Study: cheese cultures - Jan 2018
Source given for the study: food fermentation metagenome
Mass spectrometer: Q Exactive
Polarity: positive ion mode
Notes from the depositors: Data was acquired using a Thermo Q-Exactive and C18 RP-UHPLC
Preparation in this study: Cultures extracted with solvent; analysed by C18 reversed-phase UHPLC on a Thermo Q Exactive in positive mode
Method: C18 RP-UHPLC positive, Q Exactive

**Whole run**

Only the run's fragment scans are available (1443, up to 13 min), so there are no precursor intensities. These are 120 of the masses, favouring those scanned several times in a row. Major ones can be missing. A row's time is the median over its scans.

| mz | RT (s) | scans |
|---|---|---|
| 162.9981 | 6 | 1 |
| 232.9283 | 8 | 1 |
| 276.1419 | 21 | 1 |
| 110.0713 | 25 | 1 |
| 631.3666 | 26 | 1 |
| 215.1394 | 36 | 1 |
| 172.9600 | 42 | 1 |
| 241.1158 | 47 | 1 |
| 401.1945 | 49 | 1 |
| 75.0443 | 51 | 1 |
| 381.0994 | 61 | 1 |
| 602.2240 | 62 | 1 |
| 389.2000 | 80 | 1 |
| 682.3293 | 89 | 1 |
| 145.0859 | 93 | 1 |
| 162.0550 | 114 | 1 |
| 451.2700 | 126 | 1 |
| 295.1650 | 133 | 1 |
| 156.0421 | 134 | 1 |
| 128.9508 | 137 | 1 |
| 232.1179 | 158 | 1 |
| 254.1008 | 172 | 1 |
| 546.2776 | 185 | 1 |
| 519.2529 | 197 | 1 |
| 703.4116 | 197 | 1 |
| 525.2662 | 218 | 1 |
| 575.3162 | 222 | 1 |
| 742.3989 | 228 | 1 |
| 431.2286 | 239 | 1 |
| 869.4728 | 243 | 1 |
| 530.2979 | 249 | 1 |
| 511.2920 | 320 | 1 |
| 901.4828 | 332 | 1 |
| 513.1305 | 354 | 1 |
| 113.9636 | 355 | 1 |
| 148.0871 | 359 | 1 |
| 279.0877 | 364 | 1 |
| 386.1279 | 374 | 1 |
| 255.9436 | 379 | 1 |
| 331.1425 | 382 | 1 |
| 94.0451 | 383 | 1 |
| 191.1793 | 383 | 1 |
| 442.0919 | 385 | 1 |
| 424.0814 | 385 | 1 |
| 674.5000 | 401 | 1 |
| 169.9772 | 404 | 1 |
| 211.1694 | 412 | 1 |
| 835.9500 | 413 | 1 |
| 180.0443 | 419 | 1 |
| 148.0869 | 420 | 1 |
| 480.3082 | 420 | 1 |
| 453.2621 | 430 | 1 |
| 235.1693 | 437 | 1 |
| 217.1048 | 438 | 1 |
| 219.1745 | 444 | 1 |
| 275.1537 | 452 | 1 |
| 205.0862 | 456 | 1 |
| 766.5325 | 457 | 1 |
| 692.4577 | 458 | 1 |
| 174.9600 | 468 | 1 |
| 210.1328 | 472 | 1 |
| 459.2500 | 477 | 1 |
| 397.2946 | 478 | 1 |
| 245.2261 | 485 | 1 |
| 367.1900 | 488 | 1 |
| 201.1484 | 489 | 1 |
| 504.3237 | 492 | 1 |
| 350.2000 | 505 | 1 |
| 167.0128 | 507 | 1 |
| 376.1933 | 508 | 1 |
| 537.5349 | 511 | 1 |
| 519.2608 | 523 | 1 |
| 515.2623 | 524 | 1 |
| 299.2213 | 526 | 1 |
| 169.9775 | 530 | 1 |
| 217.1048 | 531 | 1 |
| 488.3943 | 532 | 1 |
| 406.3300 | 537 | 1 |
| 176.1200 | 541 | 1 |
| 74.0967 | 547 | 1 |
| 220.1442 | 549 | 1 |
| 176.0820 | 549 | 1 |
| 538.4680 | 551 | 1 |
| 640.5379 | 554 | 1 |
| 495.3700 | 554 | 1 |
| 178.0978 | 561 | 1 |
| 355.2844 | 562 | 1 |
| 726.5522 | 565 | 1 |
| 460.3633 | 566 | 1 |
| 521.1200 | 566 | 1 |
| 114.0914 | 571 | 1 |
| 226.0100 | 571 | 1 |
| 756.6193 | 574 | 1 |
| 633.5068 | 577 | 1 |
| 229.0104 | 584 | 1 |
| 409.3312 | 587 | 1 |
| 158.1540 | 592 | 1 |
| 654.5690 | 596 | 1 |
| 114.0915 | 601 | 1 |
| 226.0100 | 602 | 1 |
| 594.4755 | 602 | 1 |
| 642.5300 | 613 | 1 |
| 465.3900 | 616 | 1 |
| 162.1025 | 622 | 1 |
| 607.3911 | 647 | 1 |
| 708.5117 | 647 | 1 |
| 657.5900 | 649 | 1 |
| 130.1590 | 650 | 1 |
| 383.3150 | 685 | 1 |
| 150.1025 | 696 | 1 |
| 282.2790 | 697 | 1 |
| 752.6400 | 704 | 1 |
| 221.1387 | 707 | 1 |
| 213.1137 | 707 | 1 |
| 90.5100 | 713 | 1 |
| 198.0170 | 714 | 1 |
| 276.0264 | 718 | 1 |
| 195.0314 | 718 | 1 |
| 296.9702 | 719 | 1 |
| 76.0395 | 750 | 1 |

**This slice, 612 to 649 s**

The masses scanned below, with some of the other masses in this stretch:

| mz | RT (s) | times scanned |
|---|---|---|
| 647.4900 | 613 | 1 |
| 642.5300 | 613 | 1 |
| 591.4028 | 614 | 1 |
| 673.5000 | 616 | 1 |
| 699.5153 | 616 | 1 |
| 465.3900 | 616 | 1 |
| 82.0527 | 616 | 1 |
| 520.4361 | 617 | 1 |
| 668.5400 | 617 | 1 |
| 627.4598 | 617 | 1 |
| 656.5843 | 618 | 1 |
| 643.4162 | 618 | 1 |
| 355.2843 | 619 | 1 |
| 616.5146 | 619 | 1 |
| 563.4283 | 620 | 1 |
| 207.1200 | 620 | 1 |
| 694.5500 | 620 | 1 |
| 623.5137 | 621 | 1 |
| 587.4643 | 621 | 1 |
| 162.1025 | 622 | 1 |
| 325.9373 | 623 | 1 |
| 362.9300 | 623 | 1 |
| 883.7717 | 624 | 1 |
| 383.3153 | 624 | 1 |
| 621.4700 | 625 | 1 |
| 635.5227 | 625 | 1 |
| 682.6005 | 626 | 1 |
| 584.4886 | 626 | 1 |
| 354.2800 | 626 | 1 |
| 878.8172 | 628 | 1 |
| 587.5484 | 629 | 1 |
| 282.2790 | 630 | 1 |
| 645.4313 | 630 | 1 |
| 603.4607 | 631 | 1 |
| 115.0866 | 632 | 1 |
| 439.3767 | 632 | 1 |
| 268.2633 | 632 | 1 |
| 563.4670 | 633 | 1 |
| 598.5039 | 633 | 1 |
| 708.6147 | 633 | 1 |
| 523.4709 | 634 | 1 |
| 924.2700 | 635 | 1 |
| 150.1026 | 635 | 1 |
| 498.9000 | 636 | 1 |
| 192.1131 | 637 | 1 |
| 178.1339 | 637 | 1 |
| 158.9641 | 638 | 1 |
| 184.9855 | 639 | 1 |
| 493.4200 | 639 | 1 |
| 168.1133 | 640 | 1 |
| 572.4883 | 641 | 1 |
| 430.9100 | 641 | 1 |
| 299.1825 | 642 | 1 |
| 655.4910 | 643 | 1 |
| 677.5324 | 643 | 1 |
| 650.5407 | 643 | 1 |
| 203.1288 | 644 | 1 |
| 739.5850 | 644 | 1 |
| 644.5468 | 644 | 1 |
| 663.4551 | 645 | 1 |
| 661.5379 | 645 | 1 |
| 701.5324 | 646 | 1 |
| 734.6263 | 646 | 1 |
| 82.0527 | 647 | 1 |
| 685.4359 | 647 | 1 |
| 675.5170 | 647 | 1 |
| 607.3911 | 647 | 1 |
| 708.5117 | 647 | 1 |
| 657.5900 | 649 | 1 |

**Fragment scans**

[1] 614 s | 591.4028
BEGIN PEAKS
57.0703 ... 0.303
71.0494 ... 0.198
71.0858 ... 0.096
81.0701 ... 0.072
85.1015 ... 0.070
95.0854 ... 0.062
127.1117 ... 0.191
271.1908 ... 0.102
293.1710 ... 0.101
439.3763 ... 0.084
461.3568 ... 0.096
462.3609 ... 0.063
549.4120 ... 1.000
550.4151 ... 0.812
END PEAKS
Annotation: Ion formula probably C33H60KO6+. Another ion of the same compound would help confirm this.

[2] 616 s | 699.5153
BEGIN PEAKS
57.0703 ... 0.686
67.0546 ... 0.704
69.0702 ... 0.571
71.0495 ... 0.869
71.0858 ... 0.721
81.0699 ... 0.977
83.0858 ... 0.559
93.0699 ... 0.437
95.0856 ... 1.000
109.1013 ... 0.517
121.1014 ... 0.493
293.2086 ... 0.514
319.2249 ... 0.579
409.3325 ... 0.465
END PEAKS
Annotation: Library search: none. Candidate ion formulas, none certain: C41H72NaO7+ 0.14. Small ions: 121.1014 C9H13+, 109.1013 C8H13+, 95.0856 C7H11+, 93.0699 C7H9+, 83.0858 C6H11+, 81.0699 C6H9+, 71.0858 C5H11+, 71.0495 C4H7O+, 69.0702 C5H9+, 67.0546 C5H7+, 57.0703 C4H9+.

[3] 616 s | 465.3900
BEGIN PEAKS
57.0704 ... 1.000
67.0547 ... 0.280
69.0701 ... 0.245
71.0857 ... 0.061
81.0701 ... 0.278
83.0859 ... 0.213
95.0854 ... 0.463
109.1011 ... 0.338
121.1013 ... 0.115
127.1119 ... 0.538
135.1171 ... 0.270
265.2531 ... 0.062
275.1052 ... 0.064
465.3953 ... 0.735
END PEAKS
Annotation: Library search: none. Candidate ion formulas, none certain: C24H53N2O6+ 0.32. Small ions: 135.1171 C10H15+, 127.1119 C8H15O+, 121.1013 C9H13+, 109.1011 C8H13+, 95.0854 C7H11+, 83.0859 C6H11+, 81.0701 C6H9+, 71.0857 C5H11+, 69.0701 C5H9+, 67.0547 C5H7+, 57.0704 C4H9+.

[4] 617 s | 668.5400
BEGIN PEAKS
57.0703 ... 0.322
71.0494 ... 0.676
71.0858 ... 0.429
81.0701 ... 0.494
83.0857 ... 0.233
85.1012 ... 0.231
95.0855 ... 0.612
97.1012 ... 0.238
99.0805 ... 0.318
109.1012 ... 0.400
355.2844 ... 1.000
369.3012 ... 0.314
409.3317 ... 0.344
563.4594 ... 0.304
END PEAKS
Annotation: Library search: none. Formula: undetermined. Small ions: 109.1012 C8H13+, 99.0805 C6H11O+, 97.1012 C7H13+, 95.0855 C7H11+, 85.1012 C6H13+, 83.0857 C6H11+, 81.0701 C6H9+, 71.0858 C5H11+, 71.0494 C4H7O+, 57.0703 C4H9+.

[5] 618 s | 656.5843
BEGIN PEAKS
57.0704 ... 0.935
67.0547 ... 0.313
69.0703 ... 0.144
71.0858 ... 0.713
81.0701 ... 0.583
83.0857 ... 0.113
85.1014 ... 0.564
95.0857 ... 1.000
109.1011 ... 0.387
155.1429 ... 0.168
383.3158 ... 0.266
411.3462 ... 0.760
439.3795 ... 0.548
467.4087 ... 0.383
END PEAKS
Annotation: triacylglycerol; TG 36:0; C39H74O6; [M+NH4]+.
Annotated peaks: 57.0704 C4H9+; 67.0547 C5H7+; 69.0703 C5H9+; 71.0858 C5H11+; 81.0701 C6H9+; 83.0857 C6H11+; 85.1014 C6H13+; 95.0857 C7H11+; 109.1011 C8H13+; 155.1429 C10H19O+; 383.3158 C23H43O4+; 411.3462 C25H47O4+; 439.3795 C27H51O4+; 467.4087 C29H55O4+ (C10H23NO2 lost)

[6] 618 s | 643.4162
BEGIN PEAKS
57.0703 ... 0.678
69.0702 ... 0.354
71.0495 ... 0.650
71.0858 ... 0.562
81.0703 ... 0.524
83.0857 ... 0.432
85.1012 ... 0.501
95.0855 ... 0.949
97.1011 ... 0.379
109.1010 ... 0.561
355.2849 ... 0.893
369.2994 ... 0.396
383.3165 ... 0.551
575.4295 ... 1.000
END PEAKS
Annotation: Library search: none. Candidate ion formulas, none certain: C36H60NaO8+ 0.11. Small ions: 109.1010 C8H13+, 97.1011 C7H13+, 95.0855 C7H11+, 85.1012 C6H13+, 83.0857 C6H11+, 81.0703 C6H9+, 71.0858 C5H11+, 71.0495 C4H7O+, 69.0702 C5H9+, 57.0703 C4H9+.

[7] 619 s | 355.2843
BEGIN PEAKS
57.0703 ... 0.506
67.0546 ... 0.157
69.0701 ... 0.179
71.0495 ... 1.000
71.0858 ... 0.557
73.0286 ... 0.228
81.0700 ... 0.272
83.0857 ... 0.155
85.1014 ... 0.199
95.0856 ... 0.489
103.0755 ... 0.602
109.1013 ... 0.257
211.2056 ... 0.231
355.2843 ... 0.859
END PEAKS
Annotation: Composition C21H39O4+; not identified further.
Annotated peaks: 57.0703 C4H9+; 67.0546 C5H7+; 69.0701 C5H9+; 71.0495 C4H7O+; 71.0858 C5H11+; 73.0286 C3H5O2+; 81.0700 C6H9+; 83.0857 C6H11+; 85.1014 C6H13+; 95.0856 C7H11+; 103.0755 C5H11O2+; 109.1013 C8H13+; 211.2056 C14H27O+ (C7H12O3 lost); 355.2843 C21H39O4+ precursor

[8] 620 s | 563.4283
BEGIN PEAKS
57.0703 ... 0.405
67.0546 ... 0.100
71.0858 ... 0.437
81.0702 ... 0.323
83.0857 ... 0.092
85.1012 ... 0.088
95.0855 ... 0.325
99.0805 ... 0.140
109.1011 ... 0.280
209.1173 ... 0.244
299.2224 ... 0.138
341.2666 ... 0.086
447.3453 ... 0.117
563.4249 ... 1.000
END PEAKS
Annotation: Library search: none. Candidate ion formulas, none certain: C34H59O6+ 0.19. Small ions: 109.1011 C8H13+, 99.0805 C6H11O+, 95.0855 C7H11+, 85.1012 C6H13+, 83.0857 C6H11+, 81.0702 C6H9+, 71.0858 C5H11+, 67.0546 C5H7+, 57.0703 C4H9+.

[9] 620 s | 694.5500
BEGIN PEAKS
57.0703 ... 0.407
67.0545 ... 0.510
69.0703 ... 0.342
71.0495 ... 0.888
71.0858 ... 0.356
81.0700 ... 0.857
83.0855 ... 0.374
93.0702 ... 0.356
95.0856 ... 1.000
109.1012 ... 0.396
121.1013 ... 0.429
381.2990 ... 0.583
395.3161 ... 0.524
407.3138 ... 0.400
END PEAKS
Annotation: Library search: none. Formula: undetermined. Small ions: 121.1013 C9H13+, 109.1012 C8H13+, 95.0856 C7H11+, 93.0702 C7H9+, 83.0855 C6H11+, 81.0700 C6H9+, 71.0858 C5H11+, 71.0495 C4H7O+, 69.0703 C5H9+, 67.0545 C5H7+, 57.0703 C4H9+.

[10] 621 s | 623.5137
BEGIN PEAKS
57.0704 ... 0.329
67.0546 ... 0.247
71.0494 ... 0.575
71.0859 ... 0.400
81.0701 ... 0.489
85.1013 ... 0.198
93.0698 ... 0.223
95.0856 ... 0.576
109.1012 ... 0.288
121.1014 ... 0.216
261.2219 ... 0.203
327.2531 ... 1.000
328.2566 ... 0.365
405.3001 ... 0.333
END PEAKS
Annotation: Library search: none. Formula: undetermined. Small ions: 121.1014 C9H13+, 109.1012 C8H13+, 95.0856 C7H11+, 93.0698 C7H9+, 85.1013 C6H13+, 81.0701 C6H9+, 71.0859 C5H11+, 71.0494 C4H7O+, 67.0546 C5H7+, 57.0704 C4H9+.

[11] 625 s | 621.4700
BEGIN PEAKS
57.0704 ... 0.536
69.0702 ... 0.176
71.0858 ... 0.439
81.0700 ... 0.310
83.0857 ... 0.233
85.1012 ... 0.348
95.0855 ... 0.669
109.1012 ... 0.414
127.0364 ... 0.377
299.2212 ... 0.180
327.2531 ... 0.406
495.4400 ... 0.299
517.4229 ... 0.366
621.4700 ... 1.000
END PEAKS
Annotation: Ion C35H66NaO7+, likely [M+Na]+ of C35H66O7; structure open.
Annotated peaks: 57.0704 C4H9+; 69.0702 C5H9+; 71.0858 C5H11+; 81.0700 C6H9+; 83.0857 C6H11+; 85.1012 C6H13+; 95.0855 C7H11+; 109.1012 C8H13+; 127.0364 C4H8NaO3+; 299.2212 C17H31O4+; 327.2531 C19H35O4+; 621.4700 C35H66NaO7+ precursor

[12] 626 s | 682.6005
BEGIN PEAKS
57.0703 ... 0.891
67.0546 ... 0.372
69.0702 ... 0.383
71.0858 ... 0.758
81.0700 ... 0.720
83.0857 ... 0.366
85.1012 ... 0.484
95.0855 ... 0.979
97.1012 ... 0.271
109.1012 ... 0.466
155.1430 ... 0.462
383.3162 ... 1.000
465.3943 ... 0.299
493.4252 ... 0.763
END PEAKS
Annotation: [M+NH4]+ of TG 38:1, C41H76O6 (rule-based lipid annotation). Only the total of carbons and double bonds is known.
Annotated peaks: 57.0703 C4H9+; 67.0546 C5H7+; 69.0702 C5H9+; 71.0858 C5H11+; 81.0700 C6H9+; 83.0857 C6H11+; 85.1012 C6H13+; 95.0855 C7H11+; 97.1012 C7H13+; 109.1012 C8H13+; 155.1430 C10H19O+; 383.3162 C23H43O4+; 465.3943 C29H53O4+; 493.4252 C31H57O4+ (C10H23NO2 lost)

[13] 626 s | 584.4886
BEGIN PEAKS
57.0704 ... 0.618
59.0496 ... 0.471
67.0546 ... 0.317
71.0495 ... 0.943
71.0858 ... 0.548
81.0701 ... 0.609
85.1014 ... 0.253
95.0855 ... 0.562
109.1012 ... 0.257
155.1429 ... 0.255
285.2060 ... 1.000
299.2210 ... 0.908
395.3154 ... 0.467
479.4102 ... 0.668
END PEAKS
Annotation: [M+NH4]+ of TG 31:1, C34H62O6 (rule-based lipid annotation). Only the total of carbons and double bonds is known.
Annotated peaks: 57.0704 C4H9+; 59.0496 C3H7O+; 67.0546 C5H7+; 71.0495 C4H7O+; 71.0858 C5H11+; 81.0701 C6H9+; 85.1014 C6H13+; 95.0855 C7H11+; 109.1012 C8H13+; 155.1429 C10H19O+; 285.2060 C16H29O4+; 299.2210 C17H31O4+; 395.3154 C24H43O4+ (C10H23NO2 lost); 479.4102 C30H55O4+ (C4H11NO2 lost)

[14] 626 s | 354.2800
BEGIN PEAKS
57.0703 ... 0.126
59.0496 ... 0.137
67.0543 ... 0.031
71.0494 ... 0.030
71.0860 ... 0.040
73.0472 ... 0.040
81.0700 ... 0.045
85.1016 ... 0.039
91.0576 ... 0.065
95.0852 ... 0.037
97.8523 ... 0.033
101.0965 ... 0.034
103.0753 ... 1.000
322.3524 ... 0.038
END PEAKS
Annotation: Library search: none. Formula: undetermined. Small ions: 103.0753 C5H11O2+, 59.0496 C3H7O+, 57.0703 C4H9+.

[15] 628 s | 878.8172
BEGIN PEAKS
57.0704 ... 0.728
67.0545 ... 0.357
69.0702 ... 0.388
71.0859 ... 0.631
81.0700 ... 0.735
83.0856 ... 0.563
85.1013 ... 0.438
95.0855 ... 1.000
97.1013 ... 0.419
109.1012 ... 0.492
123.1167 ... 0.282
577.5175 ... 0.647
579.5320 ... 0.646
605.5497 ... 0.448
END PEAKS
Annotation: Level 3: TG 52:1 | C55H104O6 | [M+NH4]+.
Annotated peaks: 57.0704 C4H9+; 67.0545 C5H7+; 69.0702 C5H9+; 71.0859 C5H11+; 81.0700 C6H9+; 83.0856 C6H11+; 85.1013 C6H13+; 95.0855 C7H11+; 97.1013 C7H13+; 109.1012 C8H13+; 123.1167 C9H15+; 577.5175 C37H69O4+; 605.5497 C39H73O4+

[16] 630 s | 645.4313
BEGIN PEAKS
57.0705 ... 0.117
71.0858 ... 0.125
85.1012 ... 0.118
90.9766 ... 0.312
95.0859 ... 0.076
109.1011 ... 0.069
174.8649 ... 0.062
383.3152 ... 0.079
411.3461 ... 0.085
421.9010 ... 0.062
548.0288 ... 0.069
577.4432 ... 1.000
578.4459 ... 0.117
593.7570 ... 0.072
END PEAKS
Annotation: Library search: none. Formula: undetermined. Small ions: 109.1011 C8H13+, 95.0859 C7H11+, 85.1012 C6H13+, 71.0858 C5H11+, 57.0705 C4H9+.

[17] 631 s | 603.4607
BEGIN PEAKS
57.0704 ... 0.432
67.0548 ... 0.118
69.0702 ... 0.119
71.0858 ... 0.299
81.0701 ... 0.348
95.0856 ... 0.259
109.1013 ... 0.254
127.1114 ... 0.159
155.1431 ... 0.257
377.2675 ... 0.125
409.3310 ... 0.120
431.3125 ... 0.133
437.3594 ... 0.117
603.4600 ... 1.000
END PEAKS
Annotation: Ion C35H64NaO6+, likely [M+Na]+ of C35H64O6; structure open.
Annotated peaks: 57.0704 C4H9+; 67.0548 C5H7+; 69.0702 C5H9+; 71.0858 C5H11+; 81.0701 C6H9+; 95.0856 C7H11+; 109.1013 C8H13+; 127.1114 C8H15O+; 155.1431 C10H19O+; 409.3310 C25H45O4+ (C10H19NaO2 lost); 431.3125 C25H44NaO4+ (C10H20O2 lost); 437.3594 C25H50NaO4+ (C10H14O2 lost); 603.4600 C35H64NaO6+ precursor

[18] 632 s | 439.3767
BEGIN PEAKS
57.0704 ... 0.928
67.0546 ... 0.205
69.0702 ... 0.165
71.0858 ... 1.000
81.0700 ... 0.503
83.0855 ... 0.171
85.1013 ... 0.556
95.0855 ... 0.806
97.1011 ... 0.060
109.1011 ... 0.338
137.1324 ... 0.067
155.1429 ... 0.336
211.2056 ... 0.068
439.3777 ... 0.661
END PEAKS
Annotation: Ion C27H51O4+, likely [M+H-H2O]+ of C27H52O5; structure open.
Annotated peaks: 57.0704 C4H9+; 67.0546 C5H7+; 69.0702 C5H9+; 71.0858 C5H11+; 81.0700 C6H9+; 83.0855 C6H11+; 85.1013 C6H13+; 95.0855 C7H11+; 97.1011 C7H13+; 109.1011 C8H13+; 137.1324 C10H17+; 155.1429 C10H19O+; 211.2056 C14H27O+; 439.3777 C27H51O4+ precursor

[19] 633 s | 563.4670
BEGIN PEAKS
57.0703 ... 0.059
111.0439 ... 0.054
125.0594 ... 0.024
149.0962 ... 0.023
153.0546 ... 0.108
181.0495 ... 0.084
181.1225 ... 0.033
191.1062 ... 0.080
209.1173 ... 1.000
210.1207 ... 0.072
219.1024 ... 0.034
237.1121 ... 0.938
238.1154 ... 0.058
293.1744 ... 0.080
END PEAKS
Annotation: Composition C35H63O5+; not identified further.
Annotated peaks: 57.0703 C4H9+; 111.0439 C6H7O2+; 153.0546 C8H9O3+; 181.0495 C9H9O4+; 191.1062 C12H15O2+; 209.1173 C12H17O3+; 237.1121 C13H17O4+; 293.1744 C17H25O4+

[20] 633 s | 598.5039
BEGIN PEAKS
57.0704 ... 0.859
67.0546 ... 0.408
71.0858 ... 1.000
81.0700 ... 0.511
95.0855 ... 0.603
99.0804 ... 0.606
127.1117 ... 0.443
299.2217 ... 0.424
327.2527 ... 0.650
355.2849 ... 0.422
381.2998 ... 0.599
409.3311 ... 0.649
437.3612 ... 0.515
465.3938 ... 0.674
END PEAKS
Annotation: Elutes with scan 17, and the two masses fit one molecule, C35H64O6, as [M+Na]+ there and [M+NH4]+ here. Lipid: TG 32:1 (C35H64O6, [M+NH4]+).
Annotated peaks: 57.0704 C4H9+; 67.0546 C5H7+; 71.0858 C5H11+; 81.0700 C6H9+; 95.0855 C7H11+; 99.0804 C6H11O+; 127.1117 C8H15O+; 299.2217 C17H31O4+; 327.2527 C19H35O4+; 355.2849 C21H39O4+; 381.2998 C23H41O4+; 409.3311 C25H45O4+ (C10H23NO2 lost); 437.3612 C27H49O4+ (C8H19NO2 lost); 465.3938 C29H53O4+ (C6H15NO2 lost)

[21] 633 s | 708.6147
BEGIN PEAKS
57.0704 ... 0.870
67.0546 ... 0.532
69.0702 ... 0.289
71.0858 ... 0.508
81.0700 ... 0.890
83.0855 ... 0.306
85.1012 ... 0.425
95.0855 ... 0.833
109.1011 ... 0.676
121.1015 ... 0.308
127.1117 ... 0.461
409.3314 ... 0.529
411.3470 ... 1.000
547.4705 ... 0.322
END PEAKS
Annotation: Lipid: TG 40:2 (C43H78O6, [M+NH4]+).
Annotated peaks: 57.0704 C4H9+; 67.0546 C5H7+; 69.0702 C5H9+; 71.0858 C5H11+; 81.0700 C6H9+; 83.0855 C6H11+; 85.1012 C6H13+; 95.0855 C7H11+; 109.1011 C8H13+; 121.1015 C9H13+; 127.1117 C8H15O+; 409.3314 C25H45O4+; 411.3470 C25H47O4+; 547.4705 C35H63O4+ (C8H19NO2 lost)

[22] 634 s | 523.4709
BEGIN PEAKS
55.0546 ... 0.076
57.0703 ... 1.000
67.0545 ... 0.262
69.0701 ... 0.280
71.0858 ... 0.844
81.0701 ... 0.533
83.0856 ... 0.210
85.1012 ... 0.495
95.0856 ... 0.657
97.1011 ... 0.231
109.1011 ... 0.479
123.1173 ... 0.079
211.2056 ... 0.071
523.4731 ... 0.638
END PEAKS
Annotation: Ion C33H63O4+, likely [M+H-H2O]+ of C33H64O5; structure open.
Annotated peaks: 55.0546 C4H7+; 57.0703 C4H9+; 67.0545 C5H7+; 69.0701 C5H9+; 71.0858 C5H11+; 81.0701 C6H9+; 83.0856 C6H11+; 85.1012 C6H13+; 95.0856 C7H11+; 97.1011 C7H13+; 109.1011 C8H13+; 123.1173 C9H15+; 211.2056 C14H27O+; 523.4731 C33H63O4+ precursor

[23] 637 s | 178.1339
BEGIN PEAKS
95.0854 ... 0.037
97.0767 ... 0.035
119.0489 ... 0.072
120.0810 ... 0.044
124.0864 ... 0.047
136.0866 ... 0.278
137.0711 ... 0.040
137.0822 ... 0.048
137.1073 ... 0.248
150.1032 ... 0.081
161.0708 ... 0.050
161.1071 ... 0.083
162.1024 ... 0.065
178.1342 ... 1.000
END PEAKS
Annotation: Ion formula probably C10H16N3+.
Annotated peaks: 95.0854 C7H11+ (C3H5N3 lost); 97.0767 C5H9N2+ (C5H7N lost); 120.0810 C8H10N+ (C2H6N2 lost); 124.0864 C6H10N3+ (C4H6 lost); 136.0866 C7H10N3+ (C3H6 lost); 137.1073 C8H13N2+ (C2H3N lost); 150.1032 C8H12N3+ (C2H4 lost); 161.1071 C10H13N2+ (NH3 lost); 162.1024 C9H12N3+ (CH4 lost); 178.1342 C10H16N3+ precursor

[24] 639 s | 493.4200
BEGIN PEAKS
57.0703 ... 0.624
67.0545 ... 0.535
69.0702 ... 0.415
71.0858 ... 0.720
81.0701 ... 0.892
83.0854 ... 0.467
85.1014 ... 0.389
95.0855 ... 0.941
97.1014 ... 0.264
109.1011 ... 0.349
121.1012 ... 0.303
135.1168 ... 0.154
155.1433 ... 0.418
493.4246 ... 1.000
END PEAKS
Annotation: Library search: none. Candidate ion formulas, none certain: C26H57N2O6+ 0.09. Small ions: 155.1433 C10H19O+, 135.1168 C10H15+, 121.1012 C9H13+, 109.1011 C8H13+, 97.1014 C7H13+, 95.0855 C7H11+, 85.1014 C6H13+, 83.0854 C6H11+, 81.0701 C6H9+, 71.0858 C5H11+, 69.0702 C5H9+, 67.0545 C5H7+, 57.0703 C4H9+.

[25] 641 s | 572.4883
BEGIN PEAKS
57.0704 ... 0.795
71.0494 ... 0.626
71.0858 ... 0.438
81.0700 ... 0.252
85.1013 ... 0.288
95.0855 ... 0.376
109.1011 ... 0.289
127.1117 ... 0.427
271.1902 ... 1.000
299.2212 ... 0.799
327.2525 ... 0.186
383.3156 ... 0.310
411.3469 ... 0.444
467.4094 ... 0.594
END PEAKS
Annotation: [M+NH4]+ of TG 30:0, C33H62O6 (rule-based lipid annotation). Only the total of carbons and double bonds is known.
Annotated peaks: 57.0704 C4H9+; 71.0494 C4H7O+; 71.0858 C5H11+; 81.0700 C6H9+; 85.1013 C6H13+; 95.0855 C7H11+; 109.1011 C8H13+; 127.1117 C8H15O+; 271.1902 C15H27O4+; 299.2212 C17H31O4+; 327.2525 C19H35O4+; 383.3156 C23H43O4+ (C10H23NO2 lost); 411.3469 C25H47O4+ (C8H19NO2 lost); 467.4094 C29H55O4+ (C4H11NO2 lost)

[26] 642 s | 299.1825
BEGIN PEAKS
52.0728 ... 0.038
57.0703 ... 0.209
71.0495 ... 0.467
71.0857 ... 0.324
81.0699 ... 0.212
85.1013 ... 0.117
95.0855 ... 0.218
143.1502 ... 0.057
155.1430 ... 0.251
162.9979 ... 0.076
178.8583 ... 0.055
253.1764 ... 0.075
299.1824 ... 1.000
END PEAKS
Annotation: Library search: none. Candidate ion formulas, none certain: C14H28NaO5+ 0.16. Precursor loses CH2O2 to 253.1764. Small ions: 155.1430 C10H19O+, 95.0855 C7H11+, 85.1013 C6H13+, 81.0699 C6H9+, 71.0857 C5H11+, 71.0495 C4H7O+, 57.0703 C4H9+.

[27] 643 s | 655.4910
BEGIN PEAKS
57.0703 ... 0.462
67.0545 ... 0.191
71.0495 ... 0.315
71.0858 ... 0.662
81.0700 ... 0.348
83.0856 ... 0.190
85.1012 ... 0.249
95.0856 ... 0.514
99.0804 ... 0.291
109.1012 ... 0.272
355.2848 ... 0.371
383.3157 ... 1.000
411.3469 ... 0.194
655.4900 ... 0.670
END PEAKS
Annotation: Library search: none. Candidate ion formulas, none certain: C41H67O6+ 0.16. Small ions: 109.1012 C8H13+, 99.0804 C6H11O+, 95.0856 C7H11+, 85.1012 C6H13+, 83.0856 C6H11+, 81.0700 C6H9+, 71.0858 C5H11+, 71.0495 C4H7O+, 67.0545 C5H7+, 57.0703 C4H9+.

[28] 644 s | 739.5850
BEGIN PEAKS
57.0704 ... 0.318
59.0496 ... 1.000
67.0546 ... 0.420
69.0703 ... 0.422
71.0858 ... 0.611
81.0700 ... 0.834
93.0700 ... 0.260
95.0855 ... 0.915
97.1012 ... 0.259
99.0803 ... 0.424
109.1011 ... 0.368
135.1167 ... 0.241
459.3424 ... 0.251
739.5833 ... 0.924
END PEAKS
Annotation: Ion C45H80NaO6+, likely [M+Na]+ of C45H80O6; structure open.
Annotated peaks: 57.0704 C4H9+; 59.0496 C3H7O+; 67.0546 C5H7+; 69.0703 C5H9+; 71.0858 C5H11+; 81.0700 C6H9+; 93.0700 C7H9+; 95.0855 C7H11+; 97.1012 C7H13+; 99.0803 C6H11O+; 109.1011 C8H13+; 135.1167 C10H15+; 739.5833 C45H80NaO6+ precursor

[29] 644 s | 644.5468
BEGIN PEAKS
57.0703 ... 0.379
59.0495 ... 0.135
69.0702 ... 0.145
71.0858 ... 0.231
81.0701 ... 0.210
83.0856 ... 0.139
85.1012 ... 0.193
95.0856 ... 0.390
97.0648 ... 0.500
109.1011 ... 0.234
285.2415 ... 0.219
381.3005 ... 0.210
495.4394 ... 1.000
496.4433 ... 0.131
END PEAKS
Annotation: Ion formula probably C37H74NO7+.
Annotated peaks: 57.0703 C4H9+; 59.0495 C3H7O+; 69.0702 C5H9+; 71.0858 C5H11+; 81.0701 C6H9+; 83.0856 C6H11+; 85.1012 C6H13+; 95.0856 C7H11+; 97.0648 C6H9O+; 109.1011 C8H13+; 285.2415 C17H33O3+; 495.4394 C31H59O4+ (C6H15NO3 lost)

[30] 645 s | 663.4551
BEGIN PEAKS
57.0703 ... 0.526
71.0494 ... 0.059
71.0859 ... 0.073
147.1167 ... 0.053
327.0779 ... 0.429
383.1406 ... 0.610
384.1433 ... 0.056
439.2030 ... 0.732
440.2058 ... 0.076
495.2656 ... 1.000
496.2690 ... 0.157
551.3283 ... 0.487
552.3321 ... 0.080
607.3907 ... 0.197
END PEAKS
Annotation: Composition C42H64O4P+; not identified further.
Annotated peaks: 57.0703 C4H9+; 71.0494 C4H7O+; 71.0859 C5H11+; 147.1167 C11H15+; 327.0779 C18H16O4P+; 383.1406 C22H24O4P+; 439.2030 C26H32O4P+; 495.2656 C30H40O4P+ (C12H24 lost); 551.3283 C34H48O4P+ (C8H16 lost); 607.3907 C38H56O4P+ (C4H8 lost)

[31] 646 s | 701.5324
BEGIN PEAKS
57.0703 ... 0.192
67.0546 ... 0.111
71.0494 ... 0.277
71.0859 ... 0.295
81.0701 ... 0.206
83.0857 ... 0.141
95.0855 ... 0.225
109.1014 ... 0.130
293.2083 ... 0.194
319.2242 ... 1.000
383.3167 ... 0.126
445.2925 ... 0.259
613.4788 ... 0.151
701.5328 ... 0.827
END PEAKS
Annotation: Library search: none. Formula: undetermined. Small ions: 109.1014 C8H13+, 95.0855 C7H11+, 83.0857 C6H11+, 81.0701 C6H9+, 71.0859 C5H11+, 71.0494 C4H7O+, 67.0546 C5H7+, 57.0703 C4H9+.

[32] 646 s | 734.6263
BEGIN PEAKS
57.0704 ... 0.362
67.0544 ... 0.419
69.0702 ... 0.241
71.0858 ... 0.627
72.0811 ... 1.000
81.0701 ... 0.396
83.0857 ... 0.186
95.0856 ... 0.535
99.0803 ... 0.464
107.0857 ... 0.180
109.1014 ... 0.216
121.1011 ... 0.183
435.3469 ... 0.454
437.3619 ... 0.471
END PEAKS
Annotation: Composition C45H84NO6+; not identified further.
Annotated peaks: 57.0704 C4H9+; 67.0544 C5H7+; 69.0702 C5H9+; 71.0858 C5H11+; 81.0701 C6H9+; 83.0857 C6H11+; 95.0856 C7H11+; 99.0803 C6H11O+; 107.0857 C8H11+; 109.1014 C8H13+; 121.1011 C9H13+; 435.3469 C27H47O4+; 437.3619 C27H49O4+

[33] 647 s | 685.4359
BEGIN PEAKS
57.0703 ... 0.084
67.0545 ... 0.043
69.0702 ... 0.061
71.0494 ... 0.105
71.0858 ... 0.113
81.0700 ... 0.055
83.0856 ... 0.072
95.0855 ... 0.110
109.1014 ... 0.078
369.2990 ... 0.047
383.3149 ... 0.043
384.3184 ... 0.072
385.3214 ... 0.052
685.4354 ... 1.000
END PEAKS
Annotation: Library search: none. Formula: undetermined. Small ions: 109.1014 C8H13+, 95.0855 C7H11+, 83.0856 C6H11+, 81.0700 C6H9+, 71.0858 C5H11+, 71.0494 C4H7O+, 69.0702 C5H9+, 67.0545 C5H7+, 57.0703 C4H9+.

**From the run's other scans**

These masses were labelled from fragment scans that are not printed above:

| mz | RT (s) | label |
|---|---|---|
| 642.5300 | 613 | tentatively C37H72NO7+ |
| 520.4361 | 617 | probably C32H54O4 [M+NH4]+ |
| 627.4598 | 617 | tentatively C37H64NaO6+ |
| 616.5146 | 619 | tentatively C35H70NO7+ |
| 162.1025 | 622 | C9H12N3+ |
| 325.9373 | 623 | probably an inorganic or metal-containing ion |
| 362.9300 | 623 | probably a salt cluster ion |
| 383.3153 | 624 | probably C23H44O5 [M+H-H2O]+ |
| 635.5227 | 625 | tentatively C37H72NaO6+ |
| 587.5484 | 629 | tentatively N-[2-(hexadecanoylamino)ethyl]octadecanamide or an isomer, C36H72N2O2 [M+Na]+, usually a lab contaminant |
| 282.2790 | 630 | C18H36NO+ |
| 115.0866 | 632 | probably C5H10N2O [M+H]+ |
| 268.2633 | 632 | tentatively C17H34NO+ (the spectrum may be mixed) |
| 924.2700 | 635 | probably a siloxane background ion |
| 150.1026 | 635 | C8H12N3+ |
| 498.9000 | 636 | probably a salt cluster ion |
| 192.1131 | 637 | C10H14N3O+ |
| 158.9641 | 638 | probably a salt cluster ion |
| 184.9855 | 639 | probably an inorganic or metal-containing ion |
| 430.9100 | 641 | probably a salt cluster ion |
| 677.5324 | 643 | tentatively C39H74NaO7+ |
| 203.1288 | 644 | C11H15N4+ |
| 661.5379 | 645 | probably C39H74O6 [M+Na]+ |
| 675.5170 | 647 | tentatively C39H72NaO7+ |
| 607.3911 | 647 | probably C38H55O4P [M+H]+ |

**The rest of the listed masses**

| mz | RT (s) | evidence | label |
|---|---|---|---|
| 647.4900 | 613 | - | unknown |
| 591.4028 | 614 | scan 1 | tentatively C33H60KO6+ |
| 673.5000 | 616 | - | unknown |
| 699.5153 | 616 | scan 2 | unknown |
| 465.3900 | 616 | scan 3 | unknown |
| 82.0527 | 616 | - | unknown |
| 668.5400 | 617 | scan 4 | unknown |
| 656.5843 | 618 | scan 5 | TG 36:0, C39H74O6 [M+NH4]+ |
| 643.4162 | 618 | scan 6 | unknown |
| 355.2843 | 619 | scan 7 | C21H39O4+ |
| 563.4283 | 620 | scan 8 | unknown |
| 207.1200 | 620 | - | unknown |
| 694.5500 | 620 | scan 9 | unknown |
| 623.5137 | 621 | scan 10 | unknown |
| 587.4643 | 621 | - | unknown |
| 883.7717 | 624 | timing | probably [M+Na]+ of the molecule that gives 878.8172 (TG 52:1) |
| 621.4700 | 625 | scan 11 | probably C35H66O7 [M+Na]+ |
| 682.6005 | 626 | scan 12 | TG 38:1, C41H76O6 [M+NH4]+ |
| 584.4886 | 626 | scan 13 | TG 31:1, C34H62O6 [M+NH4]+ |
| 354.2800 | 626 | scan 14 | unknown |
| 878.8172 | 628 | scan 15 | TG 52:1, C55H104O6 [M+NH4]+ |
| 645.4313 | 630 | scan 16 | unknown |
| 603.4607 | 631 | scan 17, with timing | probably [M+Na]+ of the molecule that gives 598.5039 (TG 32:1) |
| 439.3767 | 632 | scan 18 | probably C27H52O5 [M+H-H2O]+ |
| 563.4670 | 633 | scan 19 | C35H63O5+ |
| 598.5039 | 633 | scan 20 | TG 32:1, C35H64O6 [M+NH4]+ |
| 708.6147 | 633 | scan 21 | TG 40:2, C43H78O6 [M+NH4]+ |
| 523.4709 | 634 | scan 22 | probably C33H64O5 [M+H-H2O]+ |
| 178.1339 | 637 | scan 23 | tentatively C10H16N3+ |
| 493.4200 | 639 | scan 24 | unknown |
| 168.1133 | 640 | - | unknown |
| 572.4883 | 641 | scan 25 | TG 30:0, C33H62O6 [M+NH4]+ |
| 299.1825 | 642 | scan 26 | unknown |
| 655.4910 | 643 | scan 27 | unknown |
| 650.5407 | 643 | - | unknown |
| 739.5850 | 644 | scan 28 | probably C45H80O6 [M+Na]+ |
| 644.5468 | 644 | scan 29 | tentatively C37H74NO7+ |
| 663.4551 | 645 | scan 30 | C42H64O4P+ |
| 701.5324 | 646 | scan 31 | unknown |
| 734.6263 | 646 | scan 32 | C45H84NO6+ |
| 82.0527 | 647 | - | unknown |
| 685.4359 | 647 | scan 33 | unknown |
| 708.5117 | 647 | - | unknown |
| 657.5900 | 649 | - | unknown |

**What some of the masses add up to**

- At 628 s, 2 masses probably come from one molecule, TG 52:1 (C55H104O6): 878.8172 [M+NH4]+ and 883.7717 [M+Na]+.
- At 633 s, 2 masses probably come from one molecule, TG 32:1 (C35H64O6): 598.5039 [M+NH4]+ and 603.4607 [M+Na]+.